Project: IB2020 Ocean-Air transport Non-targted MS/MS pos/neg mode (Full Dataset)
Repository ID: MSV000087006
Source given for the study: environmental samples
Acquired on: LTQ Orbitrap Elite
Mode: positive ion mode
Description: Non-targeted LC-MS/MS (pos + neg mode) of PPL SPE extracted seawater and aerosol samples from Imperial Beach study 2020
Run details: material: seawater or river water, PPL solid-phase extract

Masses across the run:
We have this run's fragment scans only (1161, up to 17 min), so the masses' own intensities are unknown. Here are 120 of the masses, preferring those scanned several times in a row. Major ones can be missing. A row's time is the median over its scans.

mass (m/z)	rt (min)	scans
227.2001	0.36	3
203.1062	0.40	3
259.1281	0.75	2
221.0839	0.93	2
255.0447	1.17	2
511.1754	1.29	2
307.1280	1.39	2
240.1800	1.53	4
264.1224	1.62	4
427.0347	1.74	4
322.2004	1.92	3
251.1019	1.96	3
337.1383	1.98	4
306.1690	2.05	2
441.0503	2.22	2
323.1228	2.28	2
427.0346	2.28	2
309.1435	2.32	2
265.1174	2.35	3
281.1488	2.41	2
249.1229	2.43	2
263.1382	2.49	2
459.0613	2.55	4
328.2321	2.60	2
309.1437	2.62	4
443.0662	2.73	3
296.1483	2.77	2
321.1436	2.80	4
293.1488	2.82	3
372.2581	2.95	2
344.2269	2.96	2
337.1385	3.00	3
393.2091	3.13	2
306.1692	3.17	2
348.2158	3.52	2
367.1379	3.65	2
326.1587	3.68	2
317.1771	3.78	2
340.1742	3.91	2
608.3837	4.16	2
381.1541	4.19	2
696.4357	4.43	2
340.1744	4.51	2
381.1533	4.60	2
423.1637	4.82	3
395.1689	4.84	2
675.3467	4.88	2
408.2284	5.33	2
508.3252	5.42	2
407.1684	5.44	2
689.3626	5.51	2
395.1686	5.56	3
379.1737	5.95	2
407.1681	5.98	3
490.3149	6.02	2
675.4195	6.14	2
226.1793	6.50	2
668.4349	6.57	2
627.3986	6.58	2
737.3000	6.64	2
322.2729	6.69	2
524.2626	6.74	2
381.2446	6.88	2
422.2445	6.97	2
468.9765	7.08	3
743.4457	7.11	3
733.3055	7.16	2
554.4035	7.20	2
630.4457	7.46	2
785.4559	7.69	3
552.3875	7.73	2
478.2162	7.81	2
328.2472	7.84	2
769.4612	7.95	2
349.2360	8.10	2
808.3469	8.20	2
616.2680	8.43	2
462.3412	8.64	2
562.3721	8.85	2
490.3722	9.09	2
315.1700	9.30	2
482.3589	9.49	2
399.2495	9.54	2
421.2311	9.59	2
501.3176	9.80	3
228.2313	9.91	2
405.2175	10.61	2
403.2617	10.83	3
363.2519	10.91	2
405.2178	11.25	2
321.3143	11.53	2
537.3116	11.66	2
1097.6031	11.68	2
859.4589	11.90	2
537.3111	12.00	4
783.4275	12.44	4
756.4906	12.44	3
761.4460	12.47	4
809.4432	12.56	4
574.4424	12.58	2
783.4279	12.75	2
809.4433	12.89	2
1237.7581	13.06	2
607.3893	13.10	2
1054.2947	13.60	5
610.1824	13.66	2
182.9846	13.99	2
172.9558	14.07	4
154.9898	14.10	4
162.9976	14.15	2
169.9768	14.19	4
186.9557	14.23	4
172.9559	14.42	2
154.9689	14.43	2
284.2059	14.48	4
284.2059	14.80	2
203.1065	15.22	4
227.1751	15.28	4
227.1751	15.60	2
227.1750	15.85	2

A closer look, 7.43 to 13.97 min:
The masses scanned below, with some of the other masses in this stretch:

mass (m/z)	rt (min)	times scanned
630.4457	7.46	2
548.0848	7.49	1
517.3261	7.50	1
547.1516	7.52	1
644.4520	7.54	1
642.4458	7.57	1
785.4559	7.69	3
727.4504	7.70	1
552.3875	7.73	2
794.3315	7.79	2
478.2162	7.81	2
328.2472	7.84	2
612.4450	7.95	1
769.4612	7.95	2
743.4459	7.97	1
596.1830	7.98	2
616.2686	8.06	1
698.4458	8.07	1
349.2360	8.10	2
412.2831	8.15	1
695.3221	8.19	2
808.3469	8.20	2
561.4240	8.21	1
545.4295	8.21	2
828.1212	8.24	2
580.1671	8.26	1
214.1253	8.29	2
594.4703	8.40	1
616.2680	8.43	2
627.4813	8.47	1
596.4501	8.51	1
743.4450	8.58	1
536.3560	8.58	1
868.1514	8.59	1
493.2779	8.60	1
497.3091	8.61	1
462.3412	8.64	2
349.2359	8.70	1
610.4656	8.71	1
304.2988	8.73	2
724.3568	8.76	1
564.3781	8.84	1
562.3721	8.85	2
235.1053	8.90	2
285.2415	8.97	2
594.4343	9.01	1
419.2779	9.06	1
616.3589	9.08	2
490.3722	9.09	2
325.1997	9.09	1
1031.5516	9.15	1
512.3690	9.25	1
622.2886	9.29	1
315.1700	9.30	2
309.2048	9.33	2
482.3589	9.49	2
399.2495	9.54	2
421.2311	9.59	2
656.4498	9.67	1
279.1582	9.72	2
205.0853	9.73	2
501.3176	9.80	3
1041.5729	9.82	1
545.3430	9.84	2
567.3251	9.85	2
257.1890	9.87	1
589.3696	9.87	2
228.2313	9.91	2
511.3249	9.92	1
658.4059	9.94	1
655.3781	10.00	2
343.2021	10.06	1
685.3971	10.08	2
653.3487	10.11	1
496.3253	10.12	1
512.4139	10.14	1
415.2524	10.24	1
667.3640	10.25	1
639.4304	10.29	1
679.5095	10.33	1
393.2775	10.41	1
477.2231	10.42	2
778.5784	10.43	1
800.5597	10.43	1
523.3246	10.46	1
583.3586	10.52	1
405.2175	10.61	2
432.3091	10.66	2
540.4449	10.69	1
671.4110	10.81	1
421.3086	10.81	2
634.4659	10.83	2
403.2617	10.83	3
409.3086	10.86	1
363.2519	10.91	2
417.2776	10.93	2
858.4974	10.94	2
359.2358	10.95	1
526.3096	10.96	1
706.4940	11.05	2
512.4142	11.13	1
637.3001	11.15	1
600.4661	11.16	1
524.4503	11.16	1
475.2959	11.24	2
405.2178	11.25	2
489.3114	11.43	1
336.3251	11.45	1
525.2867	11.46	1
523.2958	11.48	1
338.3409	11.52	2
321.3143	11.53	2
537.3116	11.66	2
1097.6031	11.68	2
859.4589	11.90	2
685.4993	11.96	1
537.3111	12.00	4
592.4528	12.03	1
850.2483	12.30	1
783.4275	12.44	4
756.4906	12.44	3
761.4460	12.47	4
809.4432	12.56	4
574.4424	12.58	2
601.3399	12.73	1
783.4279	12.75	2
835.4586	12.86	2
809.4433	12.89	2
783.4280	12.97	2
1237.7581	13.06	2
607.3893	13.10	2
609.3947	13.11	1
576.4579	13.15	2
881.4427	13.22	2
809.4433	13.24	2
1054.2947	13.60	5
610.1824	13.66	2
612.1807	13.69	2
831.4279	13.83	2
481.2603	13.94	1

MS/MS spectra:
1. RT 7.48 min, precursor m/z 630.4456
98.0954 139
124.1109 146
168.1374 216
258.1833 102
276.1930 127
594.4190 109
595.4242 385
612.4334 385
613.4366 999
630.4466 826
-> Best ion formula, uncertain: C36H60N3O6+. A better scan would help confirm this.

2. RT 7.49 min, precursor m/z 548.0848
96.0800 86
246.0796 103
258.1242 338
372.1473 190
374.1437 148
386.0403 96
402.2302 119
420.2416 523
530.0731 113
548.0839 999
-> Precursor loses H2O to 530.0731. Small ions: 96.0800 C6H10N+.

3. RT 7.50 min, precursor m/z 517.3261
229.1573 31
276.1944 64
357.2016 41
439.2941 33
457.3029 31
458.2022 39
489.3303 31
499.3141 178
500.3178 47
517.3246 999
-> Ion C29H45N2O6+, likely [M+H]+ of C29H44N2O6; structure open.
Peaks:
- m/z 517.3246 C29H45N2O6+ (precursor)
- m/z 499.3141 C29H43N2O5+ (H2O lost)
- m/z 489.3303 C28H45N2O5+ (CO lost)
- m/z 457.3029 C27H41N2O4+ (C2H4O2 lost)
- m/z 439.2941 C27H39N2O3+ (C2H6O3 lost)
- m/z 276.1944 C17H26NO2+
- m/z 229.1573 C16H21O+

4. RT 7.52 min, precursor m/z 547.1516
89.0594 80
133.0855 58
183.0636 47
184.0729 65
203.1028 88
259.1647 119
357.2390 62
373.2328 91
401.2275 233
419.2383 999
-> Small ions: 133.0855 C6H13O3+, 89.0594 C4H9O2+.

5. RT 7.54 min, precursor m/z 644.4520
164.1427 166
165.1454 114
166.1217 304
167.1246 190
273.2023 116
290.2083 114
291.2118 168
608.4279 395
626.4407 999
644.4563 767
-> Best ion formula, uncertain: C37H60N3O6+. The selected precursor is its M+2 isotope peak.

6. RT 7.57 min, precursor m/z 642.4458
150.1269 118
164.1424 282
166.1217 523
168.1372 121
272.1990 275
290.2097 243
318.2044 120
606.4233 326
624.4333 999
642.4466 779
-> Ion C37H60N3O6+, likely [M+H]+ of C37H59N3O6; structure open.
Peaks:
- m/z 642.4466 C37H60N3O6+ (precursor)
- m/z 624.4333 C37H58N3O5+ (H2O lost)
- m/z 606.4233 C37H56N3O4+ (2 H2O lost)
- m/z 318.2044 C19H28NO3+
- m/z 290.2097 C18H28NO2+
- m/z 272.1990 C18H26NO+
- m/z 168.1372 C10H18NO+
- m/z 166.1217 C10H16NO+
- m/z 164.1424 C11H18N+
- m/z 150.1269 C10H16N+

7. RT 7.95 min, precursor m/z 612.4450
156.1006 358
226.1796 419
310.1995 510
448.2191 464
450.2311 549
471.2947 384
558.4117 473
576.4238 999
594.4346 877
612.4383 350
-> Best ion formula, uncertain: C34H62NO8+.
Peaks:
- m/z 612.4383 C34H62NO8+ (precursor)
- m/z 594.4346 C34H60NO7+ (H2O lost)
- m/z 576.4238 C34H58NO6+ (2 H2O lost)
- m/z 558.4117 C34H56NO5+ (3 H2O lost)
- m/z 310.1995 C17H28NO4+
- m/z 226.1796 C13H24NO2+
- m/z 156.1006 C8H14NO2+

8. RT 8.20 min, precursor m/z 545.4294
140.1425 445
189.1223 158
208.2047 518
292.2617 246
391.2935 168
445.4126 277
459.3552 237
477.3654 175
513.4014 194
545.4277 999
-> Ion C33H57N2O4+, likely [M+H]+ of C33H56N2O4; structure open.
Peaks:
- m/z 545.4277 C33H57N2O4+ (precursor)
- m/z 513.4014 C32H53N2O3+ (CH4O lost)
- m/z 477.3654 C28H49N2O4+ (C5H8 lost)
- m/z 459.3552 C28H47N2O3+ (C5H10O lost)
- m/z 445.4126 C29H53N2O+
- m/z 391.2935 C23H39N2O3+
- m/z 292.2617 C19H34NO+
- m/z 208.2047 C14H26N+
- m/z 189.1223 C8H17N2O3+
- m/z 140.1425 C9H18N+

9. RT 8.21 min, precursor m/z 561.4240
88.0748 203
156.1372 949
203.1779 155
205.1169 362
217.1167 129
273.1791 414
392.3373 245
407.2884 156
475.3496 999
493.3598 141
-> Best ion formula, uncertain: C33H57N2O5+.
Peaks:
- m/z 493.3598 C28H49N2O5+ (C5H8 lost)
- m/z 475.3496 C28H47N2O4+ (C5H10O lost)
- m/z 407.2884 C23H39N2O4+
- m/z 392.3373 C24H44N2O2+•
- m/z 273.1791 C13H25N2O4+
- m/z 217.1167 C9H17N2O4+
- m/z 205.1169 C8H17N2O4+
- m/z 203.1779 C15H23+
- m/z 156.1372 C9H18NO+
- m/z 88.0748 C4H10NO+

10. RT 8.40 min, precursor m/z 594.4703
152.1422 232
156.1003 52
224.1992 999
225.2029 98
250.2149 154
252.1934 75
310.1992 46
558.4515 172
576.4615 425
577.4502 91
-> Composition C35H64NO6+; not identified further.
Peaks:
- m/z 310.1992 C17H28NO4+
- m/z 252.1934 C15H26NO2+
- m/z 250.2149 C16H28NO+
- m/z 224.1992 C14H26NO+
- m/z 156.1003 C8H14NO2+
- m/z 152.1422 C10H18N+

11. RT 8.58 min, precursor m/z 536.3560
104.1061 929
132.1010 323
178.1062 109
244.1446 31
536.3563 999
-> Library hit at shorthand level: *OCC(O)COC(OCC[N+](C)(C)C)C(=O)O with * = one 20:5 acyl chain | C30H49NO7 | [M+H]+.
Peaks:
- m/z 536.3563 C30H50NO7+ (precursor)
- m/z 178.1062 C7H16NO4+
- m/z 132.1010 C6H14NO2+
- m/z 104.1061 C5H14NO+

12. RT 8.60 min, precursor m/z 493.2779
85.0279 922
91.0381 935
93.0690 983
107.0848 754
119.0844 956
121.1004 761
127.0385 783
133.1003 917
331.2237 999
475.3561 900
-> Composition C27H41O8+; not identified further.
Peaks:
- m/z 331.2237 C21H31O3+
- m/z 133.1003 C10H13+
- m/z 127.0385 C6H7O3+
- m/z 121.1004 C9H13+
- m/z 119.0844 C9H11+
- m/z 107.0848 C8H11+
- m/z 93.0690 C7H9+
- m/z 91.0381 C3H7O3+
- m/z 85.0279 C4H5O2+

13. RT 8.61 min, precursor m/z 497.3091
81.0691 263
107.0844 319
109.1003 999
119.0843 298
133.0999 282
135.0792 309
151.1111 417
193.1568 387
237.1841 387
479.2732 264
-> Composition C27H45O8+; not identified further.
Peaks:
- m/z 237.1841 C15H25O2+
- m/z 193.1568 C13H21O+
- m/z 151.1111 C10H15O+
- m/z 135.0792 C9H11O+
- m/z 133.0999 C10H13+
- m/z 119.0843 C9H11+
- m/z 109.1003 C8H13+
- m/z 107.0844 C8H11+
- m/z 81.0691 C6H9+

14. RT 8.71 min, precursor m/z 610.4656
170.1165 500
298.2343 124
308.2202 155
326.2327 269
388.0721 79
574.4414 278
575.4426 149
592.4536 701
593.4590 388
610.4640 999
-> Precursor loses H2O to 592.4536. Small ions: 170.1165 C9H16NO2+.

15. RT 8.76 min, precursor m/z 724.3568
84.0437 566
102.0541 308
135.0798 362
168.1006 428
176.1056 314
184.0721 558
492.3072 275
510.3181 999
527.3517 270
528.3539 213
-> Small ions: 135.0798 C9H11O+, 102.0541 C4H8NO2+, 84.0437 C4H6NO+. Often a marker: 84.0437 (glutamate or glutamine fragment); isomers are possible. Candidate ion formulas, none certain: C42H50N3O8+ 0.08.

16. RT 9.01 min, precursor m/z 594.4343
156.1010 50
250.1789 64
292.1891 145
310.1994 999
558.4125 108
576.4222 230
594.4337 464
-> Best ion formula, uncertain: C34H60NO7+.
Peaks:
- m/z 594.4337 C34H60NO7+ (precursor)
- m/z 576.4222 C34H58NO6+ (H2O lost)
- m/z 558.4125 C34H56NO5+ (2 H2O lost)
- m/z 310.1994 C17H28NO4+
- m/z 292.1891 C17H26NO3+
- m/z 250.1789 C15H24NO2+
- m/z 156.1010 C8H14NO2+

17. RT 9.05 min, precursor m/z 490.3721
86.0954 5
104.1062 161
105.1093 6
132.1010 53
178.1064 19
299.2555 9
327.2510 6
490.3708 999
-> Composition C26H52NO7+; not identified further.
Peaks:
- m/z 490.3708 C26H52NO7+ (precursor)
- m/z 299.2555 C18H35O3+
- m/z 178.1064 C7H16NO4+
- m/z 132.1010 C6H14NO2+
- m/z 104.1062 C5H14NO+

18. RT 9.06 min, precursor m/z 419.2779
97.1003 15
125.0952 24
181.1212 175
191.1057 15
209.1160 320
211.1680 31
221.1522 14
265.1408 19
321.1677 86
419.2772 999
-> Composition C25H39O5+; not identified further. Likely class: Prenol lipids.
Peaks:
- m/z 419.2772 C25H39O5+ (precursor)
- m/z 321.1677 C18H25O5+ (C7H14 lost)
- m/z 265.1408 C15H21O4+
- m/z 221.1522 C14H21O2+
- m/z 211.1680 C13H23O2+
- m/z 209.1160 C12H17O3+
- m/z 191.1057 C12H15O2+
- m/z 181.1212 C11H17O2+
- m/z 125.0952 C8H13O+
- m/z 97.1003 C7H13+

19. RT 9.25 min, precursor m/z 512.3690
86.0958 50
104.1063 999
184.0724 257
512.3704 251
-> Composition C25H55NO7P+; not identified further. Likely class: Glycerophospholipids.
Peaks:
- m/z 512.3704 C25H55NO7P+ (precursor)
- m/z 184.0724 C5H15NO4P+
- m/z 104.1063 C5H14NO+
- m/z 86.0958 C5H12N+

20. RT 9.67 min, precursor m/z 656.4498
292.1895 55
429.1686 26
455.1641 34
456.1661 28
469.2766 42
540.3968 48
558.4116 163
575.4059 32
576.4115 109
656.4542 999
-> Unknown.

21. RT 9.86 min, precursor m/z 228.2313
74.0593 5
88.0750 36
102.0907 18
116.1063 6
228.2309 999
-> Tetradecanamide, CCCCCCCCCCCCCC(N)=O or a close isomer (C14H29NO, [M+H]+). Likely class: Fatty Acyls.
Peaks:
- m/z 228.2309 C14H30NO+ (precursor)
- m/z 116.1063 C6H14NO+
- m/z 102.0907 C5H12NO+
- m/z 88.0750 C4H10NO+
- m/z 74.0593 C3H8NO+

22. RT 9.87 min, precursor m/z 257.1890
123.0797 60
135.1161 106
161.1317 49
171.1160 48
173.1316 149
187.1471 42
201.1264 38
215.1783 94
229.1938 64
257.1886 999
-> Composition C18H25O+; not identified further.
Peaks:
- m/z 257.1886 C18H25O+ (precursor)
- m/z 229.1938 C17H25+ (CO lost)
- m/z 215.1783 C16H23+ (C2H2O lost)
- m/z 201.1264 C14H17O+ (C4H8 lost)
- m/z 187.1471 C14H19+ (C4H6O lost)
- m/z 173.1316 C13H17+ (C5H8O lost)
- m/z 171.1160 C13H15+ (C5H10O lost)
- m/z 161.1317 C12H17+ (C6H8O lost)
- m/z 135.1161 C10H15+
- m/z 123.0797 C8H11O+

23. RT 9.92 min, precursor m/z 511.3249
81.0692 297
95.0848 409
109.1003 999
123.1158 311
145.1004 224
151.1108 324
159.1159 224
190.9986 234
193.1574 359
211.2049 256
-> Best ion formula, uncertain: C28H47O8+.
Peaks:
- m/z 211.2049 C14H27O+
- m/z 193.1574 C13H21O+
- m/z 159.1159 C12H15+
- m/z 151.1108 C10H15O+
- m/z 145.1004 C11H13+
- m/z 123.1158 C9H15+
- m/z 109.1003 C8H13+
- m/z 95.0848 C7H11+
- m/z 81.0692 C6H9+

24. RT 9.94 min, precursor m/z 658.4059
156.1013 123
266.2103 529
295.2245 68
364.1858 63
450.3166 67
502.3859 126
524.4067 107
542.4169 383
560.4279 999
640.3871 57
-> Precursor loses H3PO4 to 560.4279. Small ions: 156.1013 C8H14NO2+.

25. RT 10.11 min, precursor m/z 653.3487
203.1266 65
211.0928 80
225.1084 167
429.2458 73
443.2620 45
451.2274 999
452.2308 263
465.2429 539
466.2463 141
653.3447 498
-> Ion C32H54NaO12+, likely [M+Na]+ of C32H54O12; structure open.
Peaks:
- m/z 653.3447 C32H54NaO12+ (precursor)
- m/z 465.2429 C23H38NaO8+
- m/z 451.2274 C22H36NaO8+
- m/z 443.2620 C23H39O8+
- m/z 429.2458 C22H37O8+
- m/z 225.1084 C10H18NaO4+
- m/z 211.0928 C9H16NaO4+
- m/z 203.1266 C10H19O4+

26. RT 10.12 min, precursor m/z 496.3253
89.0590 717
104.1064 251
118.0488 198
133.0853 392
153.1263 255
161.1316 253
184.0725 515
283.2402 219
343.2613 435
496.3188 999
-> Small ions: 161.1316 C12H17+, 153.1263 C10H17O+, 133.0853 C6H13O3+, 118.0488 C4H8NO3+, 104.1064 C5H14NO+, 89.0590 C4H9O2+. Often a marker: 133.0853 (polyethylene glycol unit), 104.1064 (choline), 89.0590 (polyethylene glycol unit); isomers are possible.

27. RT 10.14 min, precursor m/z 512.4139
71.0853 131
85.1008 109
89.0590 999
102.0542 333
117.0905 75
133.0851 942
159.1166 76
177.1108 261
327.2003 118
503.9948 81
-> Composition C26H58NO8+; not identified further. Likely class: Organooxygen compounds.
Peaks:
- m/z 327.2003 C14H31O8+
- m/z 177.1108 C8H17O4+
- m/z 159.1166 C12H15+
- m/z 133.0851 C6H13O3+
- m/z 117.0905 C6H13O2+
- m/z 89.0590 C4H9O2+
- m/z 85.1008 C6H13+
- m/z 71.0853 C5H11+

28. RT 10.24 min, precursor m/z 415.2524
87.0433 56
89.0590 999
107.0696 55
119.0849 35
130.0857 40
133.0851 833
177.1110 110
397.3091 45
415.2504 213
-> Nonaethylene glycol, OCCOCCOCCOCCOCCOCCOCCOCCOCCO or a close isomer (C18H38O10, [M+H]+). Likely class: Organooxygen compounds.
Candidates for C18H38O10 [M+H]+, with the chance of each:
- Nonaethylene glycol, OCCOCCOCCOCCOCCOCCOCCOCCOCCO 0.45
- other 0.55
Peaks:
- m/z 415.2504 C18H39O10+ (precursor)
- m/z 177.1110 C8H17O4+
- m/z 133.0851 C6H13O3+
- m/z 107.0696 C4H11O3+
- m/z 89.0590 C4H9O2+
- m/z 87.0433 C4H7O2+

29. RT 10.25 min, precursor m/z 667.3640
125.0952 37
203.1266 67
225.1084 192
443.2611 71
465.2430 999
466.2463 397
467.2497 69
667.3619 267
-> Ion C33H56NaO12+, likely [M+Na]+ of C33H56O12; structure open. Likely class: Glycerolipids.
Candidates for C33H56O12 [M+Na]+, with the chance of each:
- COC(=O)CCCCCCCC(=O)OCC(COC(=O)CCCCCCCC(=O)OC)OC(=O)CCCCCCCC(=O)OC (in silico) 0.20
- other 0.80
Peaks:
- m/z 667.3619 C33H56NaO12+ (precursor)
- m/z 465.2430 C23H38NaO8+
- m/z 443.2611 C23H39O8+
- m/z 225.1084 C10H18NaO4+
- m/z 203.1266 C10H19O4+

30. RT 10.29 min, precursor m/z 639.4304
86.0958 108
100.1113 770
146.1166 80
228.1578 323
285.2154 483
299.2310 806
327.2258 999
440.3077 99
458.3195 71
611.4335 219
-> Ion C33H59N4O8+, likely [M+H]+ of C33H58N4O8; structure open. Likely class: Peptidomimetics.
Peaks:
- m/z 611.4335 C32H59N4O7+ (CO lost)
- m/z 458.3195 C23H44N3O6+
- m/z 440.3077 C23H42N3O5+
- m/z 327.2258 C17H31N2O4+
- m/z 299.2310 C16H31N2O3+
- m/z 285.2154 C15H29N2O3+
- m/z 228.1578 C12H22NO3+
- m/z 146.1166 C7H16NO2+
- m/z 100.1113 C6H14N+
- m/z 86.0958 C5H12N+

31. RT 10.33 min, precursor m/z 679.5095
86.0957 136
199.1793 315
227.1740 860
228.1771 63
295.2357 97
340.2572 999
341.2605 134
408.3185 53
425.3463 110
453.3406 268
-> Composition C36H67N6O6+; not identified further. Likely class: Carboxylic acids and derivatives.
Peaks:
- m/z 453.3406 C24H45N4O4+
- m/z 425.3463 C23H45N4O3+
- m/z 340.2572 C18H34N3O3+
- m/z 295.2357 C17H31N2O2+
- m/z 227.1740 C12H23N2O2+
- m/z 199.1793 C11H23N2O+
- m/z 86.0957 C5H12N+

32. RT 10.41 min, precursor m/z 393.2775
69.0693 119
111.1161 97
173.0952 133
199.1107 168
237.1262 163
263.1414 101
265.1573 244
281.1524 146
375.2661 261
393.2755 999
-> Composition C27H37O2+; not identified further.
Peaks:
- m/z 393.2755 C27H37O2+ (precursor)
- m/z 375.2661 C27H35O+ (H2O lost)
- m/z 281.1524 C19H21O2+
- m/z 265.1573 C19H21O+
- m/z 263.1414 C19H19O+
- m/z 237.1262 C17H17O+
- m/z 199.1107 C14H15O+
- m/z 173.0952 C12H13O+
- m/z 111.1161 C8H15+
- m/z 69.0693 C5H9+

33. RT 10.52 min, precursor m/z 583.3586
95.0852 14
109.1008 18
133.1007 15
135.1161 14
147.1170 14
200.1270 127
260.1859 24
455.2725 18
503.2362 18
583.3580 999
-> Best ion formula, uncertain: C33H52NaO7+.

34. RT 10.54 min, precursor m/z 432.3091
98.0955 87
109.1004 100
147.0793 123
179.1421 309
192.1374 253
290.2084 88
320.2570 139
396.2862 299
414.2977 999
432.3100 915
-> Composition C26H42NO4+; not identified further.
Peaks:
- m/z 432.3100 C26H42NO4+ (precursor)
- m/z 414.2977 C26H40NO3+ (H2O lost)
- m/z 396.2862 C26H38NO2+ (2 H2O lost)
- m/z 320.2570 C20H34NO2+
- m/z 192.1374 C12H18NO+
- m/z 179.1421 C12H19O+
- m/z 147.0793 C10H11O+
- m/z 109.1004 C8H13+
- m/z 98.0955 C6H12N+

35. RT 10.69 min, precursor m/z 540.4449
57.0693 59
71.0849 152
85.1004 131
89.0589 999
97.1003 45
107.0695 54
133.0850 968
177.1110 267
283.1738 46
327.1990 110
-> Ion C28H62NO8+, likely [M+NH4]+ of C28H58O8; structure open. Likely class: Organooxygen compounds.
Candidates for C28H58O8 [M+NH4]+, with the chance of each:
- CCCCCCCCCCCCCCOCCOCCOCCOCCOCCOCCOCCO 0.53
- other 0.47
Peaks:
- m/z 327.1990 C14H31O8+
- m/z 283.1738 C12H27O7+
- m/z 107.0695 C4H11O3+
- m/z 97.1003 C7H13+
- m/z 85.1004 C6H13+
- m/z 71.0849 C5H11+
- m/z 57.0693 C4H9+

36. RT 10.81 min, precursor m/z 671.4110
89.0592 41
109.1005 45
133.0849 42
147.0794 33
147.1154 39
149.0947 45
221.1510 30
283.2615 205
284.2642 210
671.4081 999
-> Small ions: 149.0947 C10H13O+, 147.1154 C11H15+, 133.0849 C6H13O3+, 109.1005 C8H13+, 89.0592 C4H9O2+. Often a marker: 133.0849 (polyethylene glycol unit), 89.0592 (polyethylene glycol unit); isomers are possible.

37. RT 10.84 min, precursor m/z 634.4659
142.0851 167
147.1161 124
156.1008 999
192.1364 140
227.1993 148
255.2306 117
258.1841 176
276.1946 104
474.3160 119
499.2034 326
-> Best ion formula, uncertain: C37H64NO7+. This ion alone may not settle the call.
Peaks:
- m/z 276.1946 C17H26NO2+
- m/z 258.1841 C17H24NO+
- m/z 255.2306 C16H31O2+
- m/z 227.1993 C14H27O2+
- m/z 192.1364 C12H18NO+
- m/z 156.1008 C8H14NO2+
- m/z 147.1161 C11H15+
- m/z 142.0851 C7H12NO2+

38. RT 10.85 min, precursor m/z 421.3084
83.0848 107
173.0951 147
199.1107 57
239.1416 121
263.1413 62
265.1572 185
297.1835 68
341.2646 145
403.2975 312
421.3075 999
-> Composition C29H41O2+; not identified further.
Peaks:
- m/z 421.3075 C29H41O2+ (precursor)
- m/z 403.2975 C29H39O+ (H2O lost)
- m/z 297.1835 C20H25O2+
- m/z 265.1572 C19H21O+
- m/z 263.1413 C19H19O+
- m/z 239.1416 C17H19O+
- m/z 199.1107 C14H15O+
- m/z 173.0951 C12H13O+
- m/z 83.0848 C6H11+

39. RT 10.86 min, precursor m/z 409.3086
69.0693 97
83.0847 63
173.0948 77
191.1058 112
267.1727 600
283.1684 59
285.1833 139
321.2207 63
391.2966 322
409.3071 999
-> Composition C28H41O2+; not identified further.
Peaks:
- m/z 409.3071 C28H41O2+ (precursor)
- m/z 391.2966 C28H39O+ (H2O lost)
- m/z 285.1833 C19H25O2+
- m/z 283.1684 C19H23O2+
- m/z 267.1727 C19H23O+
- m/z 191.1058 C12H15O2+
- m/z 173.0948 C12H13O+
- m/z 83.0847 C6H11+
- m/z 69.0693 C5H9+

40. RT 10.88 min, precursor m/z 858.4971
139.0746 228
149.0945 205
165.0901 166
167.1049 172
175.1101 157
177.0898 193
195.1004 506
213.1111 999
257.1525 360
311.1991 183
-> Ion C47H72NO13+, likely [M+NH4]+ of C47H68O13; structure open.
Peaks:
- m/z 311.1991 C21H27O2+
- m/z 257.1525 C17H21O2+
- m/z 213.1111 C11H17O4+
- m/z 195.1004 C11H15O3+
- m/z 177.0898 C11H13O2+
- m/z 175.1101 C12H15O+
- m/z 167.1049 C10H15O2+
- m/z 165.0901 C10H13O2+
- m/z 149.0945 C10H13O+
- m/z 139.0746 C8H11O2+

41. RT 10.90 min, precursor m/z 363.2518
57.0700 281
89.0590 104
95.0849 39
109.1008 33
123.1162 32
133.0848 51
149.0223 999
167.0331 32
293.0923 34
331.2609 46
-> Ion C22H35O4+, likely [M+H]+ of C22H34O4; structure open. Likely class: Benzene and substituted derivatives.
Candidates for C22H34O4 [M+H]+, with the chance of each:
- Diisoheptyl phthalate, CC(C)CCCCOC(=O)c1ccccc1C(=O)OCCCCC(C)C 0.20
- Diheptyl phthalate, CCCCCCCOC(=O)c1ccccc1C(=O)OCCCCCCC 0.20
- bis(2,4-dimethylpentan-3-yl) benzene-1,2-dicarboxylate, CC(C)C(OC(=O)c1ccccc1C(=O)OC(C(C)C)C(C)C)C(C)C 0.05
- other 0.55
Peaks:
- m/z 149.0223 C8H5O3+
- m/z 57.0700 C4H9+

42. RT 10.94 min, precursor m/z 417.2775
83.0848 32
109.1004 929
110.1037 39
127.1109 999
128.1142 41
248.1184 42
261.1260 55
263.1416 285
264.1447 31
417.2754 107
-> Level 4: C29H37O2+.
Peaks:
- m/z 417.2754 C29H37O2+ (precursor)
- m/z 263.1416 C19H19O+
- m/z 261.1260 C19H17O+
- m/z 127.1109 C8H15O+
- m/z 109.1004 C8H13+

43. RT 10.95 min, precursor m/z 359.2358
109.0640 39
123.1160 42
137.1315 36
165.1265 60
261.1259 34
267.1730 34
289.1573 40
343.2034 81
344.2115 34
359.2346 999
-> Level 4: C26H31O+.
Peaks:
- m/z 359.2346 C26H31O+ (precursor)
- m/z 344.2115 C25H28O+•
- m/z 343.2034 C25H27O+ (CH4 lost)
- m/z 289.1573 C21H21O+ (C5H10 lost)
- m/z 267.1730 C19H23O+ (C7H8 lost)
- m/z 261.1259 C19H17O+ (C7H14 lost)
- m/z 165.1265 C11H17O+
- m/z 137.1315 C10H17+
- m/z 123.1160 C9H15+
- m/z 109.0640 C7H9O+

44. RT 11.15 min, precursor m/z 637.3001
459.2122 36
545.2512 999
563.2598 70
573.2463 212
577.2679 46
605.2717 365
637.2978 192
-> Ion C37H41N4O6+, likely [M+H]+ of C37H40N4O6; structure open. Likely class: Tetrapyrroles and derivatives.
Candidates for C37H40N4O6 [M+H]+, with the chance of each:
- C=Cc1c(C)c2cc3nc(c(CC(=O)OC)c4nc(cc5[nH]c(cc1[nH]2)c(C)c5CC)C(C)=C4C(=O)OC)C(=CCC(=O)OC)C3C 0.26
- C=Cc1c(C)c2cc3nc(c(CCC(=O)OC)c4nc(cc5[nH]c(cc1[nH]2)c(C)c5CC)C(C)=C4C(=O)OC)C(CCC(=O)O)=C3C 0.03
- other 0.71
Peaks:
- m/z 637.2978 C37H41N4O6+ (precursor)
- m/z 605.2717 C36H37N4O5+ (CH4O lost)
- m/z 577.2679 C36H37N2O5+ (CH4N2O lost)
- m/z 573.2463 C35H33N4O4+
- m/z 545.2512 C34H33N4O3+ (C3H8O3 lost)

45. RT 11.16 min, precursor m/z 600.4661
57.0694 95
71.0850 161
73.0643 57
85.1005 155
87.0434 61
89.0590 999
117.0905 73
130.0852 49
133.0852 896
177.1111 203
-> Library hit: Polidocanol; C30H62O10; [M+NH4]+; CCCCCCCCCCCCOCCOCCOCCOCCOCCOCCOCCOCCOCCO. Chain, branch and double-bond positions are not determined. Class: Organic oxygen compounds > Organooxygen compounds.
Peaks:
- m/z 177.1111 C8H17O4+
- m/z 133.0852 C6H13O3+
- m/z 117.0905 C6H13O2+
- m/z 89.0590 C4H9O2+
- m/z 87.0434 C4H7O2+
- m/z 85.1005 C6H13+
- m/z 73.0643 C4H9O+
- m/z 71.0850 C5H11+
- m/z 57.0694 C4H9+

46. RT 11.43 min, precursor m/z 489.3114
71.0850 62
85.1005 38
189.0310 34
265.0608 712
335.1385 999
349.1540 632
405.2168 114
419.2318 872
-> Ion C29H46O4P+, likely [M+H]+ of C29H45O4P; structure open. Likely class: Organic phosphoric acids and derivatives.
Peaks:
- m/z 419.2318 C24H36O4P+ (C5H10 lost)
- m/z 405.2168 C23H34O4P+ (C6H12 lost)
- m/z 349.1540 C19H26O4P+
- m/z 335.1385 C18H24O4P+
- m/z 265.0608 C13H14O4P+
- m/z 71.0850 C5H11+

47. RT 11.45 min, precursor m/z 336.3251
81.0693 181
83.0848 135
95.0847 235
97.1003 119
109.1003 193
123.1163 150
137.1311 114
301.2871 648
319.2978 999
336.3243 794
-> Composition C22H42NO+; not identified further.
Peaks:
- m/z 336.3243 C22H42NO+ (precursor)
- m/z 319.2978 C22H39O+ (NH3 lost)
- m/z 301.2871 C22H37+ (H2O + NH3 lost)
- m/z 137.1311 C10H17+
- m/z 123.1163 C9H15+
- m/z 109.1003 C8H13+
- m/z 97.1003 C7H13+
- m/z 95.0847 C7H11+
- m/z 83.0848 C6H11+
- m/z 81.0693 C6H9+

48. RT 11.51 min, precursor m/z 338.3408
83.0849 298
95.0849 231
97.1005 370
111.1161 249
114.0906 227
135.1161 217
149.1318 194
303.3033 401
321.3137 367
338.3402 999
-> Lipid FA 22:1 amide (C22H43NO, [M+H]+), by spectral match. Double-bond position and branching are not determined. Compound class: fatty acid amide.
Peaks:
- m/z 338.3402 C22H44NO+ (precursor)
- m/z 321.3137 C22H41O+ (NH3 lost)
- m/z 303.3033 C22H39+ (H2O + NH3 lost)
- m/z 149.1318 C11H17+
- m/z 135.1161 C10H15+
- m/z 114.0906 C6H12NO+
- m/z 111.1161 C8H15+
- m/z 97.1005 C7H13+
- m/z 95.0849 C7H11+
- m/z 83.0849 C6H11+

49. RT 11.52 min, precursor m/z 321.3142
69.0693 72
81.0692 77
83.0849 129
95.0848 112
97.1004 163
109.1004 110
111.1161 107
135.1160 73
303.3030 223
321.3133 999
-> Elutes with scan 48, and together they fit one molecule, C22H43NO, as [M+H]+ there and [M+H-NH3]+ here. The ion is then C22H41O+.
Peaks:
- m/z 321.3133 C22H41O+ (precursor)
- m/z 303.3030 C22H39+ (H2O lost)
- m/z 135.1160 C10H15+
- m/z 111.1161 C8H15+
- m/z 109.1004 C8H13+
- m/z 97.1004 C7H13+
- m/z 95.0848 C7H11+
- m/z 83.0849 C6H11+
- m/z 81.0692 C6H9+
- m/z 69.0693 C5H9+

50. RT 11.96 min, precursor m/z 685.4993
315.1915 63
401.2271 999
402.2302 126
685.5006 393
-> Composition C40H70NaO7+; not identified further.
Peaks:
- m/z 685.5006 C40H70NaO7+ (precursor)
- m/z 401.2271 C22H34NaO5+
- m/z 315.1915 C18H28NaO3+

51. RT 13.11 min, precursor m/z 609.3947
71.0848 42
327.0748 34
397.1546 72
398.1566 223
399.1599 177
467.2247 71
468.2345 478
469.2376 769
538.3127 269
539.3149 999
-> Best ion formula, uncertain: C38H56O4P+. The selected precursor is its M+2 isotope peak.

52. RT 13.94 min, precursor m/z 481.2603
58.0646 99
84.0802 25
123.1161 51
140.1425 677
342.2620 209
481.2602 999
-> Small ions: 140.1425 C9H18N+, 123.1161 C9H15+, 58.0646 C3H8N+.

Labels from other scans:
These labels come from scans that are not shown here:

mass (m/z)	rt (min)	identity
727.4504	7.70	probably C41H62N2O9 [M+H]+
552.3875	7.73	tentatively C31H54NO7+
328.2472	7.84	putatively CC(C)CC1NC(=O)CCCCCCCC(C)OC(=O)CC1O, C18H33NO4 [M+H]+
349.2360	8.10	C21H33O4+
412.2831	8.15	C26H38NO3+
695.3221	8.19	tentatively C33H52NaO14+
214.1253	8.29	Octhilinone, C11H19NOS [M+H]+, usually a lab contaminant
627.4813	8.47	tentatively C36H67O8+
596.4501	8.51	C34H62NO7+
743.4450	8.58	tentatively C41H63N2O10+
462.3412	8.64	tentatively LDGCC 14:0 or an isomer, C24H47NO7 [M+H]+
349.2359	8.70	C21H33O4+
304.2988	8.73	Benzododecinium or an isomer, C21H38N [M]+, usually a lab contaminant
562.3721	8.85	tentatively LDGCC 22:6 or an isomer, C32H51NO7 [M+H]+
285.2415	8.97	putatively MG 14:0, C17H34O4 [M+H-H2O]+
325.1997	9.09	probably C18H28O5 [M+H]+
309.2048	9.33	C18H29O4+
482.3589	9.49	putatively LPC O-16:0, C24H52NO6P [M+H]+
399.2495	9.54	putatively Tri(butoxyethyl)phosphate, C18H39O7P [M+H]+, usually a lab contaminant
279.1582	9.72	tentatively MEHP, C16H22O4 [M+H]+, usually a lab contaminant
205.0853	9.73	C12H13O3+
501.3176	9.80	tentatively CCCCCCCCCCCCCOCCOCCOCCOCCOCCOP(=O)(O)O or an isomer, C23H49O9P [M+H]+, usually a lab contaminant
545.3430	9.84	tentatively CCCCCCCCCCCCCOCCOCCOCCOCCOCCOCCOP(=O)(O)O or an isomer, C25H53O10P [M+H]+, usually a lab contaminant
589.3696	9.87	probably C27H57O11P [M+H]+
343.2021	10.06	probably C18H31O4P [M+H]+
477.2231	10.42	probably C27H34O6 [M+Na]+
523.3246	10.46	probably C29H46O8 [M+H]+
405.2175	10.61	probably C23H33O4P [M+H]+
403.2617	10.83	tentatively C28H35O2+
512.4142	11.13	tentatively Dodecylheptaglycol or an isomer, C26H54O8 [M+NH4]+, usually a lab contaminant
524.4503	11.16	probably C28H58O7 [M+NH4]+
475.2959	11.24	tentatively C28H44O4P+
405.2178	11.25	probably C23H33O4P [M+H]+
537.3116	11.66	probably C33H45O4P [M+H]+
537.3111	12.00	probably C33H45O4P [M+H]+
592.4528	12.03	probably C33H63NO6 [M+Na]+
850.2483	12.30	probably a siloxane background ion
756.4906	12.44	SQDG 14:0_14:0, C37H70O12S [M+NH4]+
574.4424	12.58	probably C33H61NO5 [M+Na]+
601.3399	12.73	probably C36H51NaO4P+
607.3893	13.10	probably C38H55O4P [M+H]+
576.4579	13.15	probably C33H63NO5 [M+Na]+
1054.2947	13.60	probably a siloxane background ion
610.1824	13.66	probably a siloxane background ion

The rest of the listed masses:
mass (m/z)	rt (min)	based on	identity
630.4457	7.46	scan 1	tentatively C36H60N3O6+
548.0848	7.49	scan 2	not assigned
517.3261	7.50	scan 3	probably C29H44N2O6 [M+H]+
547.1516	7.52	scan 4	not assigned
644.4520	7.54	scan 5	perhaps an isotope peak of C37H60N3O6+
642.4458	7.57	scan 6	probably C37H59N3O6 [M+H]+
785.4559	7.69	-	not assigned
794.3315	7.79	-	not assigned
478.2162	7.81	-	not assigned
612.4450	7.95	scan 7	tentatively C34H62NO8+
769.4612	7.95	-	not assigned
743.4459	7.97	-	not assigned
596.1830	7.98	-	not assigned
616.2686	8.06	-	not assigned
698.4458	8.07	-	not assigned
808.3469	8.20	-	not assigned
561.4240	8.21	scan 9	tentatively C33H57N2O5+
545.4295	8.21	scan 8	probably C33H56N2O4 [M+H]+
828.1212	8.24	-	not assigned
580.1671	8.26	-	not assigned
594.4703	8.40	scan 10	C35H64NO6+
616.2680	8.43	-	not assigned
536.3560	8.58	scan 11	probably C30H49NO7 [M+H]+
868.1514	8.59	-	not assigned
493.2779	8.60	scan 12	C27H41O8+
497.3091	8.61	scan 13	C27H45O8+
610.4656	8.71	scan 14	not assigned
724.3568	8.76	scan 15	not assigned
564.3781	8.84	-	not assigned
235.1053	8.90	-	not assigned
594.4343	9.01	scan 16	tentatively C34H60NO7+
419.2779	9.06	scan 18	C25H39O5+
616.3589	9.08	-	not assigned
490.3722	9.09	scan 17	C26H52NO7+
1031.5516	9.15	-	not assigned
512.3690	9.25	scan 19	C25H55NO7P+
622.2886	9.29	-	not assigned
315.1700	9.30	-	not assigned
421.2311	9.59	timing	probably [M+Na]+ of the molecule that gives 399.2495 (putatively Tri(butoxyethyl)phosphate), usually a lab contaminant
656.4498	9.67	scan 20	not assigned
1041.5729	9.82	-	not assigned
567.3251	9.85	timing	probably [M+Na]+ of the molecule that gives 545.3430 (tentatively CCCCCCCCCCCCCOCCOCCOCCOCCOCCOCCOP(=O)(O)O or an isomer), usually a lab contaminant
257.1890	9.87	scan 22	C18H25O+
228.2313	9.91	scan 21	Tetradecanamide or an isomer, C14H29NO [M+H]+, usually a lab contaminant
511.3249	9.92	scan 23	tentatively C28H47O8+
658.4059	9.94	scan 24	not assigned
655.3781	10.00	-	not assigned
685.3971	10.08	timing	probably [2M+H]+ of the molecule that gives 343.2021 (C18H31O4P)
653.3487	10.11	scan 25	probably C32H54O12 [M+Na]+
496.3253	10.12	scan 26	not assigned
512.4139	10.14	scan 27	C26H58NO8+
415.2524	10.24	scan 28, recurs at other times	Nonaethylene glycol or an isomer, C18H38O10 [M+H]+, usually a lab contaminant (perhaps background, or a peak's tail)
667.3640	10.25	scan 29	probably C33H56O12 [M+Na]+
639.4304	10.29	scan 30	probably C33H58N4O8 [M+H]+
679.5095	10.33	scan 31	C36H67N6O6+
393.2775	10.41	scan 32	C27H37O2+
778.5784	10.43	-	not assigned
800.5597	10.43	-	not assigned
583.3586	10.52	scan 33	tentatively C33H52NaO7+
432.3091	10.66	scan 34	C26H42NO4+
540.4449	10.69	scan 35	probably C28H58O8 [M+NH4]+
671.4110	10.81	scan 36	not assigned
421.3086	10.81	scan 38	C29H41O2+
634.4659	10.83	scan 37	tentatively C37H64NO7+
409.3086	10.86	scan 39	C28H41O2+
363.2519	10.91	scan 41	probably C22H34O4 [M+H]+
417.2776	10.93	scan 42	C29H37O2+
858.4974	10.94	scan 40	probably C47H68O13 [M+NH4]+
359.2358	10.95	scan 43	C26H31O+
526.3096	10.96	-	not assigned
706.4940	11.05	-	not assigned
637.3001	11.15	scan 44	probably C37H40N4O6 [M+H]+
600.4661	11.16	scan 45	putatively Polidocanol or an isomer, C30H62O10 [M+NH4]+, usually a lab contaminant
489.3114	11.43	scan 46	probably C29H45O4P [M+H]+
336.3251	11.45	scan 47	C22H42NO+
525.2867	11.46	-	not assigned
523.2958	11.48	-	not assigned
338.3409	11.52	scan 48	putatively FA 22:1 amide, C22H43NO [M+H]+, usually a lab contaminant
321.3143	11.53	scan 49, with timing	probably [M+H-NH3]+ of the molecule that gives 338.3409 (putatively FA 22:1 amide), usually a lab contaminant
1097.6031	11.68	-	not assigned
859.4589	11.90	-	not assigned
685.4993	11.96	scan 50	C40H70NaO7+
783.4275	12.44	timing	probably [M+2Na-H]+ of the molecule that gives 756.4906 (SQDG 14:0_14:0)
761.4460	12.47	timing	probably [M+Na]+ of the molecule that gives 756.4906 (SQDG 14:0_14:0)
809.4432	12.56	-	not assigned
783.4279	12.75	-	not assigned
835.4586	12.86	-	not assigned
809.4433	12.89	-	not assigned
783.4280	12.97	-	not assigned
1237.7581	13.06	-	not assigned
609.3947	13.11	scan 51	perhaps an isotope peak of C38H56O4P+
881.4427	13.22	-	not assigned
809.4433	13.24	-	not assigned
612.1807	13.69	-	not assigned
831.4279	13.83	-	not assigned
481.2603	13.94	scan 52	not assigned

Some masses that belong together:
- At 9.54 min, 2 masses probably come from one molecule, putatively Tri(butoxyethyl)phosphate (C18H39O7P), usually a lab contaminant: 399.2495 [M+H]+ and 421.2311 [M+Na]+.
- At 9.84 min, 2 masses probably come from one molecule, tentatively CCCCCCCCCCCCCOCCOCCOCCOCCOCCOCCOP(=O)(O)O or an isomer (C25H53O10P), usually a lab contaminant: 545.3430 [M+H]+ and 567.3251 [M+Na]+.
- At 10.06 min, 2 masses probably come from one molecule, C18H31O4P: 343.2021 [M+H]+ and 685.3971 [2M+H]+.
- At 11.52 min, 2 masses probably come from one molecule, putatively FA 22:1 amide (C22H43NO), usually a lab contaminant: 338.3409 [M+H]+ and 321.3143 [M+H-NH3]+.
- At 12.44 min, 3 masses probably come from one molecule, SQDG 14:0_14:0 (C37H70O12S): 756.4906 [M+NH4]+, 761.4460 [M+Na]+ and 783.4275 [M+2Na-H]+.